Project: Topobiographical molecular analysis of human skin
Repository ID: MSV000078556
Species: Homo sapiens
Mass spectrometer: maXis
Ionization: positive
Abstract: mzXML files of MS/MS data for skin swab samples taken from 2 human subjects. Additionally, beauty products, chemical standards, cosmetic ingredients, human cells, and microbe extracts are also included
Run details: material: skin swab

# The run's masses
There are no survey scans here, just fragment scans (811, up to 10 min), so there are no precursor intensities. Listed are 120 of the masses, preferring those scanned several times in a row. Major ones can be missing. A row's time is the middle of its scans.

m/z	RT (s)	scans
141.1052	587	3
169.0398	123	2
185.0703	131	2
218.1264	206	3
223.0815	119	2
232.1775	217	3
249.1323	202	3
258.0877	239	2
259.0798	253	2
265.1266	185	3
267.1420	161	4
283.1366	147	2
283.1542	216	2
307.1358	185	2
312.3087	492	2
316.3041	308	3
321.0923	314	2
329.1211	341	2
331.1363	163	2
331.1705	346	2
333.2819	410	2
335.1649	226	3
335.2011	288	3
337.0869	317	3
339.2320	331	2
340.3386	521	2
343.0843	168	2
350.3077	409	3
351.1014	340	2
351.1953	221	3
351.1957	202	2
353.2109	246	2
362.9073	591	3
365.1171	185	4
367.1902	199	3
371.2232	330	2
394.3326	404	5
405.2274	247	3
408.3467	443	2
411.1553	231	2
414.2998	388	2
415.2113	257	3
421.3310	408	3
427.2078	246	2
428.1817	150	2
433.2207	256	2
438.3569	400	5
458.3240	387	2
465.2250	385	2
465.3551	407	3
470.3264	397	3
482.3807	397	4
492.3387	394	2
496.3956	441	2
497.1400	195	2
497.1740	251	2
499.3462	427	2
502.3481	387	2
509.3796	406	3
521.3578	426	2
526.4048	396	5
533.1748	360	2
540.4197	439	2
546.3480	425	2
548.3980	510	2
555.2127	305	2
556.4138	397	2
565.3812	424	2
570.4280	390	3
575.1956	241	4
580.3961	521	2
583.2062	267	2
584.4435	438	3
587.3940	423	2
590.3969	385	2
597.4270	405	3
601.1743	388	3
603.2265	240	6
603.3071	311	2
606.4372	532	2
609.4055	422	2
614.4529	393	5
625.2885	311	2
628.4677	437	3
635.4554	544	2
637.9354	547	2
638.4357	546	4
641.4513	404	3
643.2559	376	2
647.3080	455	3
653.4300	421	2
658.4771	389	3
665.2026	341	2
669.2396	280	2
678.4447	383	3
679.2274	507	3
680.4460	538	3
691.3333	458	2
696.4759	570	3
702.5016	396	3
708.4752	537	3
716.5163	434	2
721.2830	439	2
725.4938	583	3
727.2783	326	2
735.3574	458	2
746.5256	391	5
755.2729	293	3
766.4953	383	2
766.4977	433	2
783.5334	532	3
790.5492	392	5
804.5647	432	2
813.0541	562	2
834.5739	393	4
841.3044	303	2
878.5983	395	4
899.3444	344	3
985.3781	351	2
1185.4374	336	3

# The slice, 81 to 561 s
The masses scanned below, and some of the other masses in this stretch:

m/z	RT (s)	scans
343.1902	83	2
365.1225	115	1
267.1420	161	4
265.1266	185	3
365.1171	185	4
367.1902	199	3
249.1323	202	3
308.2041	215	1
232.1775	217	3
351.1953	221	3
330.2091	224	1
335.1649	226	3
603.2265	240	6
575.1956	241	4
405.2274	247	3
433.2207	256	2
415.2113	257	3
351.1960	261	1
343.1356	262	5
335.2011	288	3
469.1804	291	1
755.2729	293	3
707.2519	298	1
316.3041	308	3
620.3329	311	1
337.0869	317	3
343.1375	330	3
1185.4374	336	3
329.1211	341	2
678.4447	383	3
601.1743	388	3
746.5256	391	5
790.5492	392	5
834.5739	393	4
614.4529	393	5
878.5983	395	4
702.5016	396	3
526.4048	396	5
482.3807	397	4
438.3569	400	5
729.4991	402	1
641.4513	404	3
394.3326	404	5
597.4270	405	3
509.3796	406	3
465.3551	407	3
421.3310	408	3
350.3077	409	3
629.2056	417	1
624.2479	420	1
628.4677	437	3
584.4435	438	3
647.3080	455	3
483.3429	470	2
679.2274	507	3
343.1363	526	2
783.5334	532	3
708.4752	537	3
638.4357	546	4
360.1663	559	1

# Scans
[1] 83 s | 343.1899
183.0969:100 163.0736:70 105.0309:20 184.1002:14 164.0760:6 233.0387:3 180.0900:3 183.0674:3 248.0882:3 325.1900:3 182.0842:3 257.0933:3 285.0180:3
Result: Best ion formula, uncertain: C21H27O4+. Much of the strong signal is not assigned to this ion.

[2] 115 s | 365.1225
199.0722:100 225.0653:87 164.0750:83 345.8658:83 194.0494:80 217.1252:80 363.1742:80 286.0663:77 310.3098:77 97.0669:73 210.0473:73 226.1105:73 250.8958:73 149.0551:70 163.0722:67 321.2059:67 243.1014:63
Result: Best ion formula, uncertain: C16H22NaO8+. Another ion of the same compound would help confirm this.

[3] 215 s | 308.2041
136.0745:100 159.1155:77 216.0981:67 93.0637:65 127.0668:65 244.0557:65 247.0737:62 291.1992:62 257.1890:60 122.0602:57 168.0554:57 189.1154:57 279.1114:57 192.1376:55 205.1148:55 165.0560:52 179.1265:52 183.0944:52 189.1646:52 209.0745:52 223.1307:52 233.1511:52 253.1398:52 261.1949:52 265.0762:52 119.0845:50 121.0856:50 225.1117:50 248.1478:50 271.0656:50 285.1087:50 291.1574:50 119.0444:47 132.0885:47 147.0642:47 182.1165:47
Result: Best ion formula, uncertain: C14H30NO6+. A better scan would help confirm this.

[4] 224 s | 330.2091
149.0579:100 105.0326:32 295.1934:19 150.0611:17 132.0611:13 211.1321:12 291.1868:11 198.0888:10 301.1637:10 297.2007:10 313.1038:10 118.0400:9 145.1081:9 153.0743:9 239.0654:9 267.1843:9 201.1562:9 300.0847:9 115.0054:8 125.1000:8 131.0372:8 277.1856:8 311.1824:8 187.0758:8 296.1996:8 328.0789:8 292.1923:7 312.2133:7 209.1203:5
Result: Best ion formula, uncertain: C20H28NO3+. A better scan would help confirm this. Estimated probability 0.77.
Assigned peaks:
105.0326 = C7H5O+
149.0579 = C9H9O2+
187.0758 = C12H11O2+
198.0888 = C13H12NO+
211.1321 = C12H19O3+
292.1923 = C17H26NO3+

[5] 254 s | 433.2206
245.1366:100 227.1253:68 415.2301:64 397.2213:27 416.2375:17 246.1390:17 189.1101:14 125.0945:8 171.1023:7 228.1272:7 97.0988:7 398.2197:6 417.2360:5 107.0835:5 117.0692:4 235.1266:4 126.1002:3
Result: Best ion formula, uncertain: C24H33O7+. This spectrum alone may not be enough to confirm it. Estimated probability 0.56.
Assigned peaks:
97.0988 = C7H13+
107.0835 = C8H11+
125.0945 = C8H13O+
171.1023 = C9H15O3+
189.1101 = C9H17O4+
227.1253 = C12H19O4+
245.1366 = C12H21O5+

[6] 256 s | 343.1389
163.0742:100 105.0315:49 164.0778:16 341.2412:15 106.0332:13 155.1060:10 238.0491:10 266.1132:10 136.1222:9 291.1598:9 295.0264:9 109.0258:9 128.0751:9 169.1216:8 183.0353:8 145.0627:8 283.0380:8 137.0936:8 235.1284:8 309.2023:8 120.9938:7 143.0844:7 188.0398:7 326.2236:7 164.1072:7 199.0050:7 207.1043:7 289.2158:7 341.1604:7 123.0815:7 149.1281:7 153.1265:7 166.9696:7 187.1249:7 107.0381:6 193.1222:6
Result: Best ion formula, uncertain: C16H23O8+. Another ion of the same compound would help confirm this. Estimated probability 0.53.
Assigned peaks:
105.0315 = C7H5O+
123.0815 = C8H11O+
137.0936 = C9H13O+
143.0844 = C11H11+
145.0627 = C10H9O+
153.1265 = C10H17O+
155.1060 = C9H15O2+
163.0742 = C10H11O2+
169.1216 = C10H17O2+
193.1222 = C12H17O2+

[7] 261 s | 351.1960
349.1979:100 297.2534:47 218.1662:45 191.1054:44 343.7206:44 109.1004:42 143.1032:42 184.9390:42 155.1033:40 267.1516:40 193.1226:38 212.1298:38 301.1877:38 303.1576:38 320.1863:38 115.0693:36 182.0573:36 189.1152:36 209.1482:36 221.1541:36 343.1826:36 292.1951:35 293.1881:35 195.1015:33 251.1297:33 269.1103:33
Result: Best ion formula, uncertain: C21H28NaO3+. Another ion of the same compound would help confirm this.

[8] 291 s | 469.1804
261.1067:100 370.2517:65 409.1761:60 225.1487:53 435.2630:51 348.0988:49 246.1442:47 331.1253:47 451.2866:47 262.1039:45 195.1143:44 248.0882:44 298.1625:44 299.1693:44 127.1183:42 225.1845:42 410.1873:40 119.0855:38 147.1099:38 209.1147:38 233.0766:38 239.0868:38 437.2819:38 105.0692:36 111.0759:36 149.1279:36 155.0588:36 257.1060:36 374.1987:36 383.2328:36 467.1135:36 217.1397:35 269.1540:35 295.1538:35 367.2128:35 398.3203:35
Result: Best ion formula, uncertain: C24H30NaO8+. A better scan would help confirm this.

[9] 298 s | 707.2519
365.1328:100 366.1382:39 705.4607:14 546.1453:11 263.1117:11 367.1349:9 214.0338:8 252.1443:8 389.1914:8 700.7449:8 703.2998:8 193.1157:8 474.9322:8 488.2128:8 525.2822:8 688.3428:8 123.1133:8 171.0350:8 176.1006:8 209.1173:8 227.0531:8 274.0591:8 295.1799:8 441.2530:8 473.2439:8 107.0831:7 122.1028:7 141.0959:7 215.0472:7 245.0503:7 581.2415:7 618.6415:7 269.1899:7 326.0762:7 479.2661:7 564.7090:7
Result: Best ion formula, uncertain: C32H44NaO16+. Estimated probability 0.60.
Assigned peaks:
209.1173 = C12H17O3+
245.0503 = C6H13O10+
269.1899 = C19H25O+
473.2439 = C25H38NaO7+
479.2661 = C26H39O8+

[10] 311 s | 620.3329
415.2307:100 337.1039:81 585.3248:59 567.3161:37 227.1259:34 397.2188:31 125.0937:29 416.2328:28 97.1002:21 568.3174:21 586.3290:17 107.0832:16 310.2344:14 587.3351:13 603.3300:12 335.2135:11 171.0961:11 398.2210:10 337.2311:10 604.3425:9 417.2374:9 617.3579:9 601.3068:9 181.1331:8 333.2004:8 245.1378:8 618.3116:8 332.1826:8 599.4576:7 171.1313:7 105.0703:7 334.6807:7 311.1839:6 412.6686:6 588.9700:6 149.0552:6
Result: Best ion formula, uncertain: C30H51O13+. What was isolated is the M+1 isotope of that ion. Estimated probability 0.62.

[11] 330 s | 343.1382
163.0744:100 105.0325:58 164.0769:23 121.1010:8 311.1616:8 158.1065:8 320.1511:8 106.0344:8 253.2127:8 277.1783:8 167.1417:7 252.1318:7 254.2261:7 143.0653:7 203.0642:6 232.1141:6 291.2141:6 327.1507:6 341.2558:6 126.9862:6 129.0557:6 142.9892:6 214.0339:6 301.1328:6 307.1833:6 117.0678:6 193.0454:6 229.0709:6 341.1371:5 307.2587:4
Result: Best ion formula, uncertain: C16H23O8+. Another ion of the same compound would help confirm this. Estimated probability 0.62.
Assigned peaks:
105.0325 = C7H5O+
117.0678 = C9H9+
121.1010 = C9H13+
129.0557 = C6H9O3+
163.0744 = C10H11O2+
167.1417 = C11H19O+
229.0709 = C10H13O6+

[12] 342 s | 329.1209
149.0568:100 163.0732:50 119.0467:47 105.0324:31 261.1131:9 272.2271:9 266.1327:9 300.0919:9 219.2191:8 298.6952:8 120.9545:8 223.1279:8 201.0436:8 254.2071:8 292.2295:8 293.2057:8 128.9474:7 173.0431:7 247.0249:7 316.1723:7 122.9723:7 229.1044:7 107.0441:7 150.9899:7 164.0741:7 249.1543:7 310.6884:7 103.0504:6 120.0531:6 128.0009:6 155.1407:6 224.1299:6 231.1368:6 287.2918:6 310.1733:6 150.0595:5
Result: Ion C16H17N4O4+, likely [M+H]+ of C16H16N4O4; structure open. A better scan would help confirm this. Estimated probability 0.73.
Assigned peaks:
103.0504 = C3H7N2O2+
105.0324 = C7H5O+
107.0441 = C2H7N2O3+
173.0431 = C8H5N4O+

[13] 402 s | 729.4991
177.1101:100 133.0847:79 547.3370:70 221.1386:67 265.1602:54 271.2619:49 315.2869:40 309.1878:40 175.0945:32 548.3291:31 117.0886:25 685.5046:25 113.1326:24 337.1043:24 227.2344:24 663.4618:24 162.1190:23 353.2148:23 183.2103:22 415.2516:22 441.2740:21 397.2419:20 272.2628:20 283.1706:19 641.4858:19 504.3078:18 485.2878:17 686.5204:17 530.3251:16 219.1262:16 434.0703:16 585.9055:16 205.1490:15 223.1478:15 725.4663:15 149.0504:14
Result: Best ion formula, uncertain: C36H73O14+. Estimated probability 0.63.
Assigned peaks:
113.1326 = C8H17+
117.0886 = C6H13O2+
133.0847 = C6H13O3+
175.0945 = C8H15O4+
177.1101 = C8H17O4+
183.2103 = C13H27+
221.1386 = C10H21O5+
223.1478 = C17H19+
227.2344 = C15H31O+
271.2619 = C17H35O2+
309.1878 = C14H29O7+
315.2869 = C19H39O3+
353.2148 = C16H33O8+
397.2419 = C18H37O9+
415.2516 = C18H39O10+
485.2878 = C22H45O11+
641.4858 = C33H69O11+
663.4618 = C35H67O11+
685.5046 = C35H73O12+

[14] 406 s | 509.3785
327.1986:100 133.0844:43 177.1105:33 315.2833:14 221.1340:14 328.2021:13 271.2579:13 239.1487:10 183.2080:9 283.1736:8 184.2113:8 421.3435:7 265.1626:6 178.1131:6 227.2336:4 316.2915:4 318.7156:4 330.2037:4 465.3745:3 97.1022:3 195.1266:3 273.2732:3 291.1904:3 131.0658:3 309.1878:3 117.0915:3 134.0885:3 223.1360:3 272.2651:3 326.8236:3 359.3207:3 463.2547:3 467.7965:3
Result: Best ion formula, uncertain: C30H53O6+. A better scan would help confirm this. Much of the strong signal is not assigned to this ion.

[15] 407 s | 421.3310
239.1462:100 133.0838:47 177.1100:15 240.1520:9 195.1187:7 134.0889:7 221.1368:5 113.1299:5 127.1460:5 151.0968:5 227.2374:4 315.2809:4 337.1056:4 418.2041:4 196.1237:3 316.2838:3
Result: Best ion formula, uncertain: C26H45O4+. A better scan would help confirm this. Much of the strong signal is not assigned to this ion.

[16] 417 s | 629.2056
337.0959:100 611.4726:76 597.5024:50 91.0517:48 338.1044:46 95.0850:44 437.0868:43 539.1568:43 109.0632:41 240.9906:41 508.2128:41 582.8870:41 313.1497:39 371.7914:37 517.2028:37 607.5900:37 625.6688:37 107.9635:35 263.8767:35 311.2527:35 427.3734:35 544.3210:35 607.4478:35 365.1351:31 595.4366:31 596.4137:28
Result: Best ion formula, uncertain: C26H38NaO16+. Another ion of the same compound would help confirm this.

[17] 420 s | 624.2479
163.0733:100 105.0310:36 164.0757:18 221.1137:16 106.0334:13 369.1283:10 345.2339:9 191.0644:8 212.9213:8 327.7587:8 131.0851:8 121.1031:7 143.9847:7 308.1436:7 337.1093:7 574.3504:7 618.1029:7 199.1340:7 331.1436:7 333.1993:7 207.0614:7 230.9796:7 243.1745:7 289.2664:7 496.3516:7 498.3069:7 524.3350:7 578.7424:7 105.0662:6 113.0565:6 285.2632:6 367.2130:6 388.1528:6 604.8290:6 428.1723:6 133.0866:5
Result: Best ion formula, uncertain: C26H42NO16+. A better scan would help confirm this. Estimated probability 0.79.
Assigned peaks:
131.0851 = C10H11+
133.0866 = C6H13O3+
163.0733 = C10H11O2+
221.1137 = C13H17O3+
243.1745 = C17H23O+
308.1436 = C23H18N+
337.1093 = C13H21O10+

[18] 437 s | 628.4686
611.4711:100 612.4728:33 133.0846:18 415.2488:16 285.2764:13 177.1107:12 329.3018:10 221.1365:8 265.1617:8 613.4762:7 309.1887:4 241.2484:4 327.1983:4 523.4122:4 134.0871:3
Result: Best ion formula, uncertain: C34H66N3O5S+. Estimated probability 0.50.
Ranked candidates for C34H65N3O5S [M+H]+:
Squalamine, CC(C)C(CCC(C)C1CCC2C3C(O)CC4CC(NCCCNCCCCN)CCC4(C)C3CCC12C)OS(=O)(=O)O: 0.36
something else: 0.64
Assigned peaks:
241.2484 = C16H33O+
265.1617 = C16H25OS+
285.2764 = C18H37O2+
309.1887 = C18H29O2S+
329.3018 = C20H41O3+
415.2488 = C22H39O5S+

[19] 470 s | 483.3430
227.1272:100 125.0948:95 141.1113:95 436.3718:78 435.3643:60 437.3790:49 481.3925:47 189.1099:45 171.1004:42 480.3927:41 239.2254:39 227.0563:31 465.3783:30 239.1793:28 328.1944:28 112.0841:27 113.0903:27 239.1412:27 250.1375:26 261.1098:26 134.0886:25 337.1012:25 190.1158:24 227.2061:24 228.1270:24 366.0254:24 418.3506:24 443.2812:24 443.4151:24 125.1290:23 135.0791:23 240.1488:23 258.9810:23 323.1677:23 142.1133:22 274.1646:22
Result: Best ion formula, uncertain: C26H47N2O6+. Another ion of the same compound would help confirm this.

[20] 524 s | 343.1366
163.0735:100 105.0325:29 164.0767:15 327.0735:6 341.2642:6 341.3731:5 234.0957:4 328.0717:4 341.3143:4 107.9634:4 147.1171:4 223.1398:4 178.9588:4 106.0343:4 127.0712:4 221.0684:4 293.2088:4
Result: Best ion formula, uncertain: C16H23O8+. A better scan would help confirm this. Estimated probability 0.73.
Assigned peaks:
105.0325 = C7H5O+
147.1171 = C11H15+
163.0735 = C10H11O2+

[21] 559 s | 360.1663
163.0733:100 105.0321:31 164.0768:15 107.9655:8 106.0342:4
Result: Best ion formula, uncertain: C16H26NO8+. A better scan would help confirm this. Estimated probability 0.65.
Assigned peaks:
105.0321 = C7H5O+
163.0733 = C10H11O2+

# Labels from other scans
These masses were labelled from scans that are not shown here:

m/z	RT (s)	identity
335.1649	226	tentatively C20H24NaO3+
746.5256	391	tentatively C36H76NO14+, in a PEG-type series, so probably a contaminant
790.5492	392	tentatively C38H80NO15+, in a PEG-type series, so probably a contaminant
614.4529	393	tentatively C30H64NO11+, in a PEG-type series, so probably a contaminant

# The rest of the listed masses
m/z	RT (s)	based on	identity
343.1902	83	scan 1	tentatively C21H27O4+ (the spectrum may be mixed)
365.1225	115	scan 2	tentatively C16H22NaO8+
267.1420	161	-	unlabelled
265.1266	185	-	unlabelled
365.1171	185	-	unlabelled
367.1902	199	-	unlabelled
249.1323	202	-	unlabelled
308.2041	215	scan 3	tentatively C14H30NO6+
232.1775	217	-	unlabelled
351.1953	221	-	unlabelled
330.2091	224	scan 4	tentatively C20H28NO3+
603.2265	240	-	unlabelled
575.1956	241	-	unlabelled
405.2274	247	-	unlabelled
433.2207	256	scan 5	tentatively C24H33O7+
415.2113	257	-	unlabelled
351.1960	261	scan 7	tentatively C21H28NaO3+
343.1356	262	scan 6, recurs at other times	tentatively C16H23O8+ (perhaps background, or a peak's tail)
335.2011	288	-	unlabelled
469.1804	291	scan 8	tentatively C24H30NaO8+
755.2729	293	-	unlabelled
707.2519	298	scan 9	tentatively C32H44NaO16+
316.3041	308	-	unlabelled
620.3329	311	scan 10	perhaps an isotope peak of C30H51O13+
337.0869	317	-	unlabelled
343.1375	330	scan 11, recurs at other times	tentatively C16H23O8+ (perhaps background, or a peak's tail)
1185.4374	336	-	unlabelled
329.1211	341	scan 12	probably C16H16N4O4 [M+H]+
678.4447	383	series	likely a PEG-type polymer or detergent, one of a series 44.026 Da apart in neutral mass
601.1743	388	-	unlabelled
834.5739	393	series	likely a PEG-type polymer or detergent, one of a series 44.026 Da apart in neutral mass
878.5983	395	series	likely a PEG-type polymer or detergent, one of a series 44.026 Da apart in neutral mass
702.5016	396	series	likely a PEG-type polymer or detergent, one of a series 44.026 Da apart in neutral mass
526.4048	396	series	likely a PEG-type polymer or detergent, one of a series 44.026 Da apart in neutral mass
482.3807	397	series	likely a PEG-type polymer or detergent, one of a series 44.026 Da apart in neutral mass
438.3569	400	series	likely a PEG-type polymer or detergent, one of a series 44.026 Da apart in neutral mass
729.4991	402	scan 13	tentatively C36H73O14+, in a PEG-type series, so probably a contaminant
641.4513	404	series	likely a PEG-type polymer or detergent, one of a series 44.026 Da apart in neutral mass
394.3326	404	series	likely a PEG-type polymer or detergent, one of a series 44.026 Da apart in neutral mass
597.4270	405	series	likely a PEG-type polymer or detergent, one of a series 44.026 Da apart in neutral mass
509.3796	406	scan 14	tentatively C30H53O6+ (the spectrum may be mixed), in a PEG-type series, so probably a contaminant
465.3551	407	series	likely a PEG-type polymer or detergent, one of a series 44.026 Da apart in neutral mass
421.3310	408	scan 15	tentatively C26H45O4+ (the spectrum may be mixed), in a PEG-type series, so probably a contaminant
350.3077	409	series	likely a PEG-type polymer or detergent, one of a series 44.026 Da apart in neutral mass
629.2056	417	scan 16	tentatively C26H38NaO16+
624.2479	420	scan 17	tentatively C26H42NO16+
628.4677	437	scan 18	tentatively C34H66N3O5S+
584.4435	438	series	likely a PEG-type polymer or detergent, one of a series 44.026 Da apart in neutral mass
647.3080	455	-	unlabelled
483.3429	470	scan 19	tentatively C26H47N2O6+
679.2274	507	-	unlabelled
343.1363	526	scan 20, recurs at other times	tentatively C16H23O8+ (perhaps background, or a peak's tail)
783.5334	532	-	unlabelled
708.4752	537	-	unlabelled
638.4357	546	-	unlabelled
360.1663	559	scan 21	tentatively C16H26NO8+